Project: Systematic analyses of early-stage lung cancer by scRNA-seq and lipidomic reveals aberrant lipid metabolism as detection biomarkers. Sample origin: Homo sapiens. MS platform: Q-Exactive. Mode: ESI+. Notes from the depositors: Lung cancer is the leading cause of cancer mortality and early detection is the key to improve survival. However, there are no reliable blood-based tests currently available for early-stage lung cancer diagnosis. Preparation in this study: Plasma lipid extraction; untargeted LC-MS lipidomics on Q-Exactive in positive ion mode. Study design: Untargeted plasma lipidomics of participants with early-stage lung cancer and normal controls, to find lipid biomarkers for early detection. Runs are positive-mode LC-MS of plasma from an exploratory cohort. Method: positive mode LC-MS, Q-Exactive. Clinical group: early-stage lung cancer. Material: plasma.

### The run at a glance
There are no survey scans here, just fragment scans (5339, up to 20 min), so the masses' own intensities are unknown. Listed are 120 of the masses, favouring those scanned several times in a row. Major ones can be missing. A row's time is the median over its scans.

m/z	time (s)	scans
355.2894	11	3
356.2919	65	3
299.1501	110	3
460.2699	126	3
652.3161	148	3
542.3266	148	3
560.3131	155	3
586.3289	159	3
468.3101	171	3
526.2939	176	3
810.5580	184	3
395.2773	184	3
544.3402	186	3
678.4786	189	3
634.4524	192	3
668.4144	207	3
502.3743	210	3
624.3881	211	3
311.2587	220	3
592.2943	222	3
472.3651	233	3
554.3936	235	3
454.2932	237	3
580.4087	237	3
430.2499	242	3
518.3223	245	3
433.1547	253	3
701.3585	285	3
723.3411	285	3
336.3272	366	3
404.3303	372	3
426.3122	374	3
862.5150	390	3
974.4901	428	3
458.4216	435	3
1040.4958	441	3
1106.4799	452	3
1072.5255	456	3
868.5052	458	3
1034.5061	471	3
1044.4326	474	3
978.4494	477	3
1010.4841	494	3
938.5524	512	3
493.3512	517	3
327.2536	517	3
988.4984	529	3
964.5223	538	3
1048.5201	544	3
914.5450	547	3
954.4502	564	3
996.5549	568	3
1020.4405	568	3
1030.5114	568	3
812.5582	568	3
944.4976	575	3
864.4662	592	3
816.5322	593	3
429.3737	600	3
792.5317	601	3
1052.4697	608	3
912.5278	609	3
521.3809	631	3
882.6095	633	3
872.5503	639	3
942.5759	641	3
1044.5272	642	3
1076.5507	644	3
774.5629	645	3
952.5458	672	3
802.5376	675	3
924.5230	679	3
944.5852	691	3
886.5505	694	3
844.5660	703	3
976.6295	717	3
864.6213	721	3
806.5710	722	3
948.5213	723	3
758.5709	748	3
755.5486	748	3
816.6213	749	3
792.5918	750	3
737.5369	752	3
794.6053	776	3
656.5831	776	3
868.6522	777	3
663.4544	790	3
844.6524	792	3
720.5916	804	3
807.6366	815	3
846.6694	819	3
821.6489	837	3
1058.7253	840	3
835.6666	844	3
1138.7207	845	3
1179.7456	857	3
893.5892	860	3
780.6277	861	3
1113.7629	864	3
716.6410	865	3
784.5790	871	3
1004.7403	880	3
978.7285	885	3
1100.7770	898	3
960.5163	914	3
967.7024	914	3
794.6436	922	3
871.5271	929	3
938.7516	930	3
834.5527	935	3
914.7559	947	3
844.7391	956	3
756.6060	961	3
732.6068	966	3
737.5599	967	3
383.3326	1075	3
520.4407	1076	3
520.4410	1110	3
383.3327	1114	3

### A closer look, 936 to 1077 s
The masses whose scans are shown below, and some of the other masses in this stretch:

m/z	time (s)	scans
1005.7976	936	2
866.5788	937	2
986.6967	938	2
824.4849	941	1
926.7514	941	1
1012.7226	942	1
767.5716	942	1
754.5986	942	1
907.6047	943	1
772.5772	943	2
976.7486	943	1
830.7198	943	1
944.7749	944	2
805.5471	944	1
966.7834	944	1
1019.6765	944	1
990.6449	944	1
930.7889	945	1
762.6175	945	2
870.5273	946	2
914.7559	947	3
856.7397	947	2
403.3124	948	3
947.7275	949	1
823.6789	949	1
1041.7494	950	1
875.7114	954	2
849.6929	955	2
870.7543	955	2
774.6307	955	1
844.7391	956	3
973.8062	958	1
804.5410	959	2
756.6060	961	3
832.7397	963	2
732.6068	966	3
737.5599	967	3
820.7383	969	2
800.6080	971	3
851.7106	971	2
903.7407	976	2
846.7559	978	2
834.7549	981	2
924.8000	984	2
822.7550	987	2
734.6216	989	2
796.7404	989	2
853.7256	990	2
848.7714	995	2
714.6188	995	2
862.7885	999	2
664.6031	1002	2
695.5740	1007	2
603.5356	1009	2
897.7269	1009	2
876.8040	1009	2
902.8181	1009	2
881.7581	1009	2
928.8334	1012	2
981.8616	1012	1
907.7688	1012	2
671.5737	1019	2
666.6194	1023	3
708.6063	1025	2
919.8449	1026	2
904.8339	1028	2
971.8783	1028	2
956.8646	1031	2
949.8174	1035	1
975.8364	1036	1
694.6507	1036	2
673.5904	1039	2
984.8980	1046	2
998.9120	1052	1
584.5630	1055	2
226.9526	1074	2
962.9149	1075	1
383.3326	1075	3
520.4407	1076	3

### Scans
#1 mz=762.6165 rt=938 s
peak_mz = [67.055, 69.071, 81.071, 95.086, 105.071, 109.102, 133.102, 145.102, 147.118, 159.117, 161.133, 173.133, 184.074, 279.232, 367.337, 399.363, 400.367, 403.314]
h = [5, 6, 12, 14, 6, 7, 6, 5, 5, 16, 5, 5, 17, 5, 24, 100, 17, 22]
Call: Low-mass fragments fit 147.118 C11H15+, 133.102 C10H13+, 109.102 C8H13+, 105.071 C8H9+, 95.086 C7H11+, 81.071 C6H9+, 69.071 C5H9+, 67.055 C5H7+.

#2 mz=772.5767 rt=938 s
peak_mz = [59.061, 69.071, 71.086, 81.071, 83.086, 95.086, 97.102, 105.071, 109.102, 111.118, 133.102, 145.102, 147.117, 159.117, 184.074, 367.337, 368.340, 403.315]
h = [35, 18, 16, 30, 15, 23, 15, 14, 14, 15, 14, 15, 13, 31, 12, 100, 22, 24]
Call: Low-mass fragments fit 159.117 C12H15+, 145.102 C11H13+, 133.102 C10H13+, 111.118 C8H15+, 109.102 C8H13+, 105.071 C8H9+, 97.102 C7H13+, 95.086 C7H11+, 83.086 C6H11+, 81.071 C6H9+, 71.086 C5H11+, 69.071 C5H9+, 59.061 C2H7N2+.

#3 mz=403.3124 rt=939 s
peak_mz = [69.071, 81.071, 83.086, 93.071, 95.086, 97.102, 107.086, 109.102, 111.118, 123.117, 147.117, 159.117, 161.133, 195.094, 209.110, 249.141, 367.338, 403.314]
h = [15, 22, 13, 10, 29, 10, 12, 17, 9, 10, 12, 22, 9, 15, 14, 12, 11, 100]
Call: Precursor loses HCl to 367.338. Low-mass fragments fit 147.117 C11H15+, 123.117 C9H15+, 111.118 C8H15+, 109.102 C8H13+, 107.086 C8H11+, 97.102 C7H13+, 95.086 C7H11+, 93.071 C7H9+, 83.086 C6H11+, 81.071 C6H9+, 69.071 C5H9+. Ranked ion formulas (unconfirmed): C28H39N2+, score 0.20.

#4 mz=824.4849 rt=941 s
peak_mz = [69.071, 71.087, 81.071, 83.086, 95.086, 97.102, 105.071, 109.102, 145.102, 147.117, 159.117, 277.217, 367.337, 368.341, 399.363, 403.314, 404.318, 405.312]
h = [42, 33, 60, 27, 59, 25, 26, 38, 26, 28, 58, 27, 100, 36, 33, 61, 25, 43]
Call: Low-mass fragments fit 109.102 C8H13+, 105.071 C8H9+, 97.102 C7H13+, 95.086 C7H11+, 83.086 C6H11+, 81.071 C6H9+, 71.087 C5H11+, 69.071 C5H9+.

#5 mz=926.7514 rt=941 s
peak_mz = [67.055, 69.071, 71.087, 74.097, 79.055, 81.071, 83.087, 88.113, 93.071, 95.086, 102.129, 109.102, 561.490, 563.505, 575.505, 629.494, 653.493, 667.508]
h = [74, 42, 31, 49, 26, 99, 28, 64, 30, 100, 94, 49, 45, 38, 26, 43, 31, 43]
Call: Low-mass fragments fit 109.102 C8H13+, 102.129 C6H16N+, 95.086 C7H11+, 93.071 C7H9+, 88.113 C5H14N+, 83.087 C6H11+, 81.071 C6H9+, 79.055 C6H7+, 74.097 C4H12N+, 71.087 C5H11+, 69.071 C5H9+, 67.055 C5H7+.

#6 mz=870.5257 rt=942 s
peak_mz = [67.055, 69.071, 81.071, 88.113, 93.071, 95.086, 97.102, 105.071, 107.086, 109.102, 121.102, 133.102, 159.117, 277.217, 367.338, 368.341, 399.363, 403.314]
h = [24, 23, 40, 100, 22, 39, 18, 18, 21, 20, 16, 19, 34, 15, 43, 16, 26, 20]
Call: Low-mass fragments fit 133.102 C10H13+, 121.102 C9H13+, 109.102 C8H13+, 107.086 C8H11+, 105.071 C8H9+, 97.102 C7H13+, 95.086 C7H11+, 93.071 C7H9+, 88.113 C5H14N+, 81.071 C6H9+, 69.071 C5H9+, 67.055 C5H7+.

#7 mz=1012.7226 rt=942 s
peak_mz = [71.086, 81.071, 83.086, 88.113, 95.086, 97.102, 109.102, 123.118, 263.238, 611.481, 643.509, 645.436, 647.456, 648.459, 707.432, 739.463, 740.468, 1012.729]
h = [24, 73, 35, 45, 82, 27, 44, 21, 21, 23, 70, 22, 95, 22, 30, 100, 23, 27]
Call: Low-mass fragments fit 123.118 C9H15+, 109.102 C8H13+, 97.102 C7H13+, 95.086 C7H11+, 88.113 C5H14N+, 83.086 C6H11+, 81.071 C6H9+, 71.086 C5H11+.

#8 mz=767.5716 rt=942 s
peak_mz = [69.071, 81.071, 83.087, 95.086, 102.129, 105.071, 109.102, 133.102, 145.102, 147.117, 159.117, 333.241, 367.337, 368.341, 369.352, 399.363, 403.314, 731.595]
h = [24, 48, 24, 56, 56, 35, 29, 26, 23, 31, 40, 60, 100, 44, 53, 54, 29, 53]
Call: Precursor loses HCl to 731.595. Low-mass fragments fit 147.117 C11H15+, 145.102 C11H13+, 133.102 C10H13+, 109.102 C8H13+, 105.071 C8H9+, 102.129 C6H16N+, 95.086 C7H11+, 83.087 C6H11+, 81.071 C6H9+, 69.071 C5H9+.

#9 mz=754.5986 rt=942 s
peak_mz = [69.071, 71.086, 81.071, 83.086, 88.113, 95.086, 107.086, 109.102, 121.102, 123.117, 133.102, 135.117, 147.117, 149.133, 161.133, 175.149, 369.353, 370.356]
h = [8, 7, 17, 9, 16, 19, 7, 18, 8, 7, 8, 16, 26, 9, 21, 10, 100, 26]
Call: Ranked ion formulas (unconfirmed): C47H80NO6+, score 0.55. Under C47H80NO6+: assigned product ions: 369.353 C27H45+, 175.149 C13H19+, 161.133 C12H17+, 149.133 C11H17+, 147.117 C11H15+, 135.117 C10H15+, 133.102 C10H13+, 123.117 C9H15+, 121.102 C9H13+, 109.102 C8H13+, 107.086 C8H11+, 95.086 C7H11+, 83.086 C6H11+, 81.071 C6H9+, 71.086 C5H11+, 69.071 C5H9+.

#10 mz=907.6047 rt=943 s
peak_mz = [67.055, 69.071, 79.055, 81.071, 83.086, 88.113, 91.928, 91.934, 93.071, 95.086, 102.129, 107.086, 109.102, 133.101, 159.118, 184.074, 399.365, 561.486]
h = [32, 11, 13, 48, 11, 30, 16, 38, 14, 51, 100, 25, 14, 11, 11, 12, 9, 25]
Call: Low-mass fragments fit 159.118 C12H15+, 109.102 C8H13+, 107.086 C8H11+, 102.129 C6H16N+, 95.086 C7H11+, 93.071 C7H9+, 88.113 C5H14N+, 83.086 C6H11+, 81.071 C6H9+, 79.055 C6H7+, 69.071 C5H9+, 67.055 C5H7+.

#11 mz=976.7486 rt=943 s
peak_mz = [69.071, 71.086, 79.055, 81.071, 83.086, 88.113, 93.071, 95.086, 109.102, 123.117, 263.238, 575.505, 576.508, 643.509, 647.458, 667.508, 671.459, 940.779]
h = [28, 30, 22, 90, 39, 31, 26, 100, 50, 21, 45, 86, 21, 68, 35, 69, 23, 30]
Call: Precursor loses HCl to 940.779. Low-mass fragments fit 123.117 C9H15+, 109.102 C8H13+, 95.086 C7H11+, 93.071 C7H9+, 88.113 C5H14N+, 83.086 C6H11+, 81.071 C6H9+, 79.055 C6H7+, 71.086 C5H11+, 69.071 C5H9+.

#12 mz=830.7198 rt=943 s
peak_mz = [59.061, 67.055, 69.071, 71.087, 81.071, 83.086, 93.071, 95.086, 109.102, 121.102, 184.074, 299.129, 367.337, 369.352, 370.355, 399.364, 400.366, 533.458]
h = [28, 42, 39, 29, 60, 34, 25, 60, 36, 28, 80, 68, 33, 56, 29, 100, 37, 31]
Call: Low-mass fragments fit 121.102 C9H13+, 109.102 C8H13+, 95.086 C7H11+, 93.071 C7H9+, 83.086 C6H11+, 81.071 C6H9+, 71.087 C5H11+, 69.071 C5H9+, 67.055 C5H7+, 59.061 C2H7N2+.

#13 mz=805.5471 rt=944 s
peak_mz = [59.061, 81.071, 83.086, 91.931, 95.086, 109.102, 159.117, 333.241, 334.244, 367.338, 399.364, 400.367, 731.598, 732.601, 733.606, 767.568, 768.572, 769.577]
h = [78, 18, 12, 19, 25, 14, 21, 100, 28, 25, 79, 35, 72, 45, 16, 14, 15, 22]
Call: Precursor loses HCl to 769.577. Low-mass fragments fit 109.102 C8H13+, 95.086 C7H11+, 83.086 C6H11+, 81.071 C6H9+, 59.061 C2H7N2+.

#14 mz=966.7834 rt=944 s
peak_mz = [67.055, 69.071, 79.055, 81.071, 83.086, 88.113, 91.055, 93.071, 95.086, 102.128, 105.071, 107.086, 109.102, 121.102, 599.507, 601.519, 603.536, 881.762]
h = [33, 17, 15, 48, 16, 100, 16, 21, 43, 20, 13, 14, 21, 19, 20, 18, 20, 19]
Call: Low-mass fragments fit 121.102 C9H13+, 109.102 C8H13+, 107.086 C8H11+, 105.071 C8H9+, 102.128 C6H16N+, 95.086 C7H11+, 93.071 C7H9+, 91.055 C7H7+, 88.113 C5H14N+, 83.086 C6H11+, 81.071 C6H9+, 79.055 C6H7+, 69.071 C5H9+, 67.055 C5H7+. Often a marker: 91.055 (benzyl or tropylium); isomers are possible.

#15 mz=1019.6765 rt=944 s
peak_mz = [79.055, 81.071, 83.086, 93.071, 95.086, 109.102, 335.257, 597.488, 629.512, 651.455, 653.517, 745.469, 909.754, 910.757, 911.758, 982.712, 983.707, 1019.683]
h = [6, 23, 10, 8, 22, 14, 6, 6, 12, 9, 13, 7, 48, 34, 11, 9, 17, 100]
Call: Precursor loses HCl to 983.707. Low-mass fragments fit 109.102 C8H13+, 95.086 C7H11+, 93.071 C7H9+, 83.086 C6H11+, 81.071 C6H9+, 79.055 C6H7+.

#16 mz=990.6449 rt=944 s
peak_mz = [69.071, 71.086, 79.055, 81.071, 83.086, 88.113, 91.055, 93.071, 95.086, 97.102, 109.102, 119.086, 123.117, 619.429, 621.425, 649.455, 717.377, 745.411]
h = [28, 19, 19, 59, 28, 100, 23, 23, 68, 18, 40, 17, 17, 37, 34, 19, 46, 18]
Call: Low-mass fragments fit 123.117 C9H15+, 119.086 C9H11+, 109.102 C8H13+, 97.102 C7H13+, 95.086 C7H11+, 93.071 C7H9+, 91.055 C7H7+, 88.113 C5H14N+, 83.086 C6H11+, 81.071 C6H9+, 79.055 C6H7+, 71.086 C5H11+, 69.071 C5H9+. Often a marker: 91.055 (benzyl or tropylium); isomers are possible.

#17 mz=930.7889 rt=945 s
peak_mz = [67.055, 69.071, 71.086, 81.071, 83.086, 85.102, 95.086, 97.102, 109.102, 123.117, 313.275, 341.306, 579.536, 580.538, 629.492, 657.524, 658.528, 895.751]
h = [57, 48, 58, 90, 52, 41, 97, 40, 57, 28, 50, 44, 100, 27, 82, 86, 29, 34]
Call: Low-mass fragments fit 123.117 C9H15+, 109.102 C8H13+, 97.102 C7H13+, 95.086 C7H11+, 85.102 C6H13+, 83.086 C6H11+, 81.071 C6H9+, 71.086 C5H11+, 69.071 C5H9+, 67.055 C5H7+.

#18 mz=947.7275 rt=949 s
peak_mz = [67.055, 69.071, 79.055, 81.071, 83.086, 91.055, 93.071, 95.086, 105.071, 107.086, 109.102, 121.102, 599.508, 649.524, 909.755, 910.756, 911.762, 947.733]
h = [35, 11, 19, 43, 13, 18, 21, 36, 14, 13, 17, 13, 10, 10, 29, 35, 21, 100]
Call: Tentative composition C58H100NaO8+. This ion alone may not settle the call.
Peak assignments: 67.055: C5H7+ | 69.071: C5H9+ | 79.055: C6H7+ | 81.071: C6H9+ | 83.086: C6H11+ | 91.055: C7H7+ | 93.071: C7H9+ | 95.086: C7H11+ | 105.071: C8H9+ | 107.086: C8H11+ | 109.102: C8H13+ | 121.102: C9H13+ | 947.733: precursor

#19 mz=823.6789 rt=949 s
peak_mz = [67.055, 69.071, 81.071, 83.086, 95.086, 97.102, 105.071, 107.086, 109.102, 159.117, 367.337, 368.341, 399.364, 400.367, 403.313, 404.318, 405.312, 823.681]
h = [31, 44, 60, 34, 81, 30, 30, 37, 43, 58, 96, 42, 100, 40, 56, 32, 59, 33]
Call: Tentative composition C51H92NaO6+.
Peak assignments: 67.055: C5H7+ | 69.071: C5H9+ | 81.071: C6H9+ | 83.086: C6H11+ | 95.086: C7H11+ | 97.102: C7H13+ | 105.071: C8H9+ | 107.086: C8H11+ | 109.102: C8H13+ | 159.117: C12H15+ | 823.681: precursor

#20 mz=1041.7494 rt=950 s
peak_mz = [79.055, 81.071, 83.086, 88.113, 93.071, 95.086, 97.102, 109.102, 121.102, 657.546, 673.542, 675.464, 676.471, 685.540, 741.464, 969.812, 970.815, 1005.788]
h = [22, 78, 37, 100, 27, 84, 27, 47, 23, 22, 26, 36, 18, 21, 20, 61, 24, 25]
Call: Low-mass fragments fit 121.102 C9H13+, 109.102 C8H13+, 97.102 C7H13+, 95.086 C7H11+, 93.071 C7H9+, 88.113 C5H14N+, 83.086 C6H11+, 81.071 C6H9+, 79.055 C6H7+.

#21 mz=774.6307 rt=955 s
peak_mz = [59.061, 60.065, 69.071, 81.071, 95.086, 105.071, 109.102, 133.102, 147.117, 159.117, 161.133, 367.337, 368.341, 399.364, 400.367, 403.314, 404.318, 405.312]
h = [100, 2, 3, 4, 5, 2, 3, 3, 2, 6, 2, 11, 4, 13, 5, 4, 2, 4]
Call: Low-mass fragments fit 159.117 C12H15+, 95.086 C7H11+, 59.061 C2H7N2+.

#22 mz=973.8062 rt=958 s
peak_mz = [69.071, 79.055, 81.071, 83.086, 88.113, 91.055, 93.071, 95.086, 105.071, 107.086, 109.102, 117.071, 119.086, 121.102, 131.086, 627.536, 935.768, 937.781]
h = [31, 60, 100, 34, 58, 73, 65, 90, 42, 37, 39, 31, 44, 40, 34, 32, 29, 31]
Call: Low-mass fragments fit 131.086 C10H11+, 121.102 C9H13+, 119.086 C9H11+, 117.071 C9H9+, 109.102 C8H13+, 107.086 C8H11+, 105.071 C8H9+, 95.086 C7H11+, 93.071 C7H9+, 91.055 C7H7+, 88.113 C5H14N+, 83.086 C6H11+, 81.071 C6H9+, 79.055 C6H7+, 69.071 C5H9+. Often a marker: 91.055 (benzyl or tropylium); isomers are possible.

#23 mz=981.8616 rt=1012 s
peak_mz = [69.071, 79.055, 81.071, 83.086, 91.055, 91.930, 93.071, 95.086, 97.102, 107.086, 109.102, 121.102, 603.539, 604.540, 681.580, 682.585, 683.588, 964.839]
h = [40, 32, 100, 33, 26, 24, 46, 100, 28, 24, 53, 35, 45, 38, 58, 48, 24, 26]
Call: Tentative composition C63H114NO6+. What was isolated is the M+1 isotope of that ion.

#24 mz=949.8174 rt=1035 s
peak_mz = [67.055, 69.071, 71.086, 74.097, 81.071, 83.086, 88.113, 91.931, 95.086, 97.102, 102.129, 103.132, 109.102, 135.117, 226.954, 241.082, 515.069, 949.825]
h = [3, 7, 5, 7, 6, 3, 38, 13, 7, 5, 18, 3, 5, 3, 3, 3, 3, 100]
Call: Composition C60H110NaO6+; not identified further. This ion alone may not settle the call.

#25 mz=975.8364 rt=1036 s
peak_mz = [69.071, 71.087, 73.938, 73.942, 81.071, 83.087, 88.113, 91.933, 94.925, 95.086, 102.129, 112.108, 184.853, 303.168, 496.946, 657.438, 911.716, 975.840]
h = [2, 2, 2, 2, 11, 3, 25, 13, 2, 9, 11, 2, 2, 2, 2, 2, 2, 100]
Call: Composition C62H112NaO6+; not identified further. This ion alone may not settle the call.

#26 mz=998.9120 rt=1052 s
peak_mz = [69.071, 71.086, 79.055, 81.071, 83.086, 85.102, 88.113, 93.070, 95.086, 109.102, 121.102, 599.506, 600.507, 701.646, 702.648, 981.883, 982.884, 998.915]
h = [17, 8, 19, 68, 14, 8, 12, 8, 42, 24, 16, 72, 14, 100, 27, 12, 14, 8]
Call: Composition C64H120NO6+; not identified further.
Peak assignments: 69.071: C5H9+ | 71.086: C5H11+ | 79.055: C6H7+ | 81.071: C6H9+ | 83.086: C6H11+ | 85.102: C6H13+ | 93.070: C7H9+ | 95.086: C7H11+ | 109.102: C8H13+ | 121.102: C9H13+ | 599.506: C39H67O4+ | 701.646: C46H85O4+ | 982.884: C63H116NO6+ loss of CH4 | 998.915: precursor

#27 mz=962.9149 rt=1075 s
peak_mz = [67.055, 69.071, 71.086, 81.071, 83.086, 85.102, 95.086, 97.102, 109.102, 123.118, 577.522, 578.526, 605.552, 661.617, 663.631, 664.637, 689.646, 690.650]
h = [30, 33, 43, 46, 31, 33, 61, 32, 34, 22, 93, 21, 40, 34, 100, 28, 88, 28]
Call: [M+NH4]+ of TG 58:1, C61H116O6 (rule-based lipid annotation).
Peak assignments: 67.055: C5H7+ | 69.071: C5H9+ | 71.086: C5H11+ | 81.071: C6H9+ | 83.086: C6H11+ | 85.102: C6H13+ | 95.086: C7H11+ | 97.102: C7H13+ | 109.102: C8H13+ | 123.118: C9H15+ | 577.522: C37H69O4+ | 605.552: C39H73O4+ | 661.617: C43H81O4+ | 663.631: C43H83O4+ | 689.646: C45H85O4+

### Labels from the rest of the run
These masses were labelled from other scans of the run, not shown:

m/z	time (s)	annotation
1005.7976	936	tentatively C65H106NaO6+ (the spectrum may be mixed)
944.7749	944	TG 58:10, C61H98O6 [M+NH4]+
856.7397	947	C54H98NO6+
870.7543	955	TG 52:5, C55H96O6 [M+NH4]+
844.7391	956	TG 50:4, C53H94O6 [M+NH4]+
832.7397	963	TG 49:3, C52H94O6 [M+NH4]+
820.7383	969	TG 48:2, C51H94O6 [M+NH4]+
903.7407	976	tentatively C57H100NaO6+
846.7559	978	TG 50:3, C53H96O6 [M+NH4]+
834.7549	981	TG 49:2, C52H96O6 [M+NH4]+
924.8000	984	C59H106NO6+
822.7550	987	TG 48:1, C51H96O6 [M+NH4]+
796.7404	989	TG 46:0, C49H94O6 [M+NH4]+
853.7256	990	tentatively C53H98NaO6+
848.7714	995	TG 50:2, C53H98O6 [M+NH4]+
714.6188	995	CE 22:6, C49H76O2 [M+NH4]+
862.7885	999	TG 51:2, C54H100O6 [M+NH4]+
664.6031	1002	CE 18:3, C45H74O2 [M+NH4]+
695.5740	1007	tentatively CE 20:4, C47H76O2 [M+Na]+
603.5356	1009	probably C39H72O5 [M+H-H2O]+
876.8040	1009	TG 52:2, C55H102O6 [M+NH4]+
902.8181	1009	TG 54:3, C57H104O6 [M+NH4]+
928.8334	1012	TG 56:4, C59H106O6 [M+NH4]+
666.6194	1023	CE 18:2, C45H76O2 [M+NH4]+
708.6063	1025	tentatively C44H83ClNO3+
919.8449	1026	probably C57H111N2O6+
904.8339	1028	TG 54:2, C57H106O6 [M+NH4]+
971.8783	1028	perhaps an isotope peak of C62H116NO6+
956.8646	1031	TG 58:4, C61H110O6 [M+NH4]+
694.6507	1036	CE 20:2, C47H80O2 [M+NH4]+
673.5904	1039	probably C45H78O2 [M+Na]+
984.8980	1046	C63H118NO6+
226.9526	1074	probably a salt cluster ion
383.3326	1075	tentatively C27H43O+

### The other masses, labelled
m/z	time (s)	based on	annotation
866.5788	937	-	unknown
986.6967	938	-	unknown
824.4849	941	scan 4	unknown
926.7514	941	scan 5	unknown
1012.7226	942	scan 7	unknown
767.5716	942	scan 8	unknown
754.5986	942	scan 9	unknown
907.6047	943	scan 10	unknown
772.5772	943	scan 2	unknown
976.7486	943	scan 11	unknown
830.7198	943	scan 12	unknown
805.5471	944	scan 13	unknown
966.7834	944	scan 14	unknown
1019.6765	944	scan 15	unknown
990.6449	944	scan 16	unknown
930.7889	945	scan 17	unknown
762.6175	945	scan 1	unknown
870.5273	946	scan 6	unknown
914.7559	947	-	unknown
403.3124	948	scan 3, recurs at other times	unknown (perhaps background, or a peak's tail)
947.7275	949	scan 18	tentatively C58H100NaO8+
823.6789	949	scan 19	tentatively C51H92NaO6+
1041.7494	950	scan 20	unknown
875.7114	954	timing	probably [M+Na]+ of the molecule that gives 870.7543 (TG 52:5)
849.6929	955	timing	probably [M+Na]+ of the molecule that gives 844.7391 (TG 50:4)
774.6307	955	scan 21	unknown
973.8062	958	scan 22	unknown
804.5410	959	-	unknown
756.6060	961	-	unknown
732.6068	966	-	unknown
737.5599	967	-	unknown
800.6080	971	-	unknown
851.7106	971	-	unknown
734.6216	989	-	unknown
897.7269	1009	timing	probably [M+K]+ of the molecule that gives 876.8040 (TG 52:2)
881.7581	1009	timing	probably [M+Na]+ of the molecule that gives 876.8040 (TG 52:2)
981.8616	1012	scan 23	perhaps an isotope peak of C63H114NO6+
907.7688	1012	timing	probably [M+Na]+ of the molecule that gives 902.8181 (TG 54:3)
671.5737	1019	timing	probably [M+Na]+ of the molecule that gives 666.6194 (CE 18:2)
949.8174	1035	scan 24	probably C60H110NaO6+
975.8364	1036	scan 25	probably C62H112NaO6+
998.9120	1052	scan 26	C64H120NO6+
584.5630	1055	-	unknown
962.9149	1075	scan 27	TG 58:1, C61H116O6 [M+NH4]+
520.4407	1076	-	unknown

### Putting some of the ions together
- At 955 s, 2 masses probably come from one molecule, TG 52:5 (C55H96O6): 870.7543 [M+NH4]+ and 875.7114 [M+Na]+.
- At 956 s, 2 masses probably come from one molecule, TG 50:4 (C53H94O6): 844.7391 [M+NH4]+ and 849.6929 [M+Na]+.
- At 1009 s, 3 masses probably come from one molecule, TG 52:2 (C55H102O6): 876.8040 [M+NH4]+, 881.7581 [M+Na]+ and 897.7269 [M+K]+.
- At 1009 s, 2 masses probably come from one molecule, TG 54:3 (C57H104O6): 902.8181 [M+NH4]+ and 907.7688 [M+Na]+.
- At 1023 s, 2 masses probably come from one molecule, CE 18:2 (C45H76O2): 666.6194 [M+NH4]+ and 671.5737 [M+Na]+.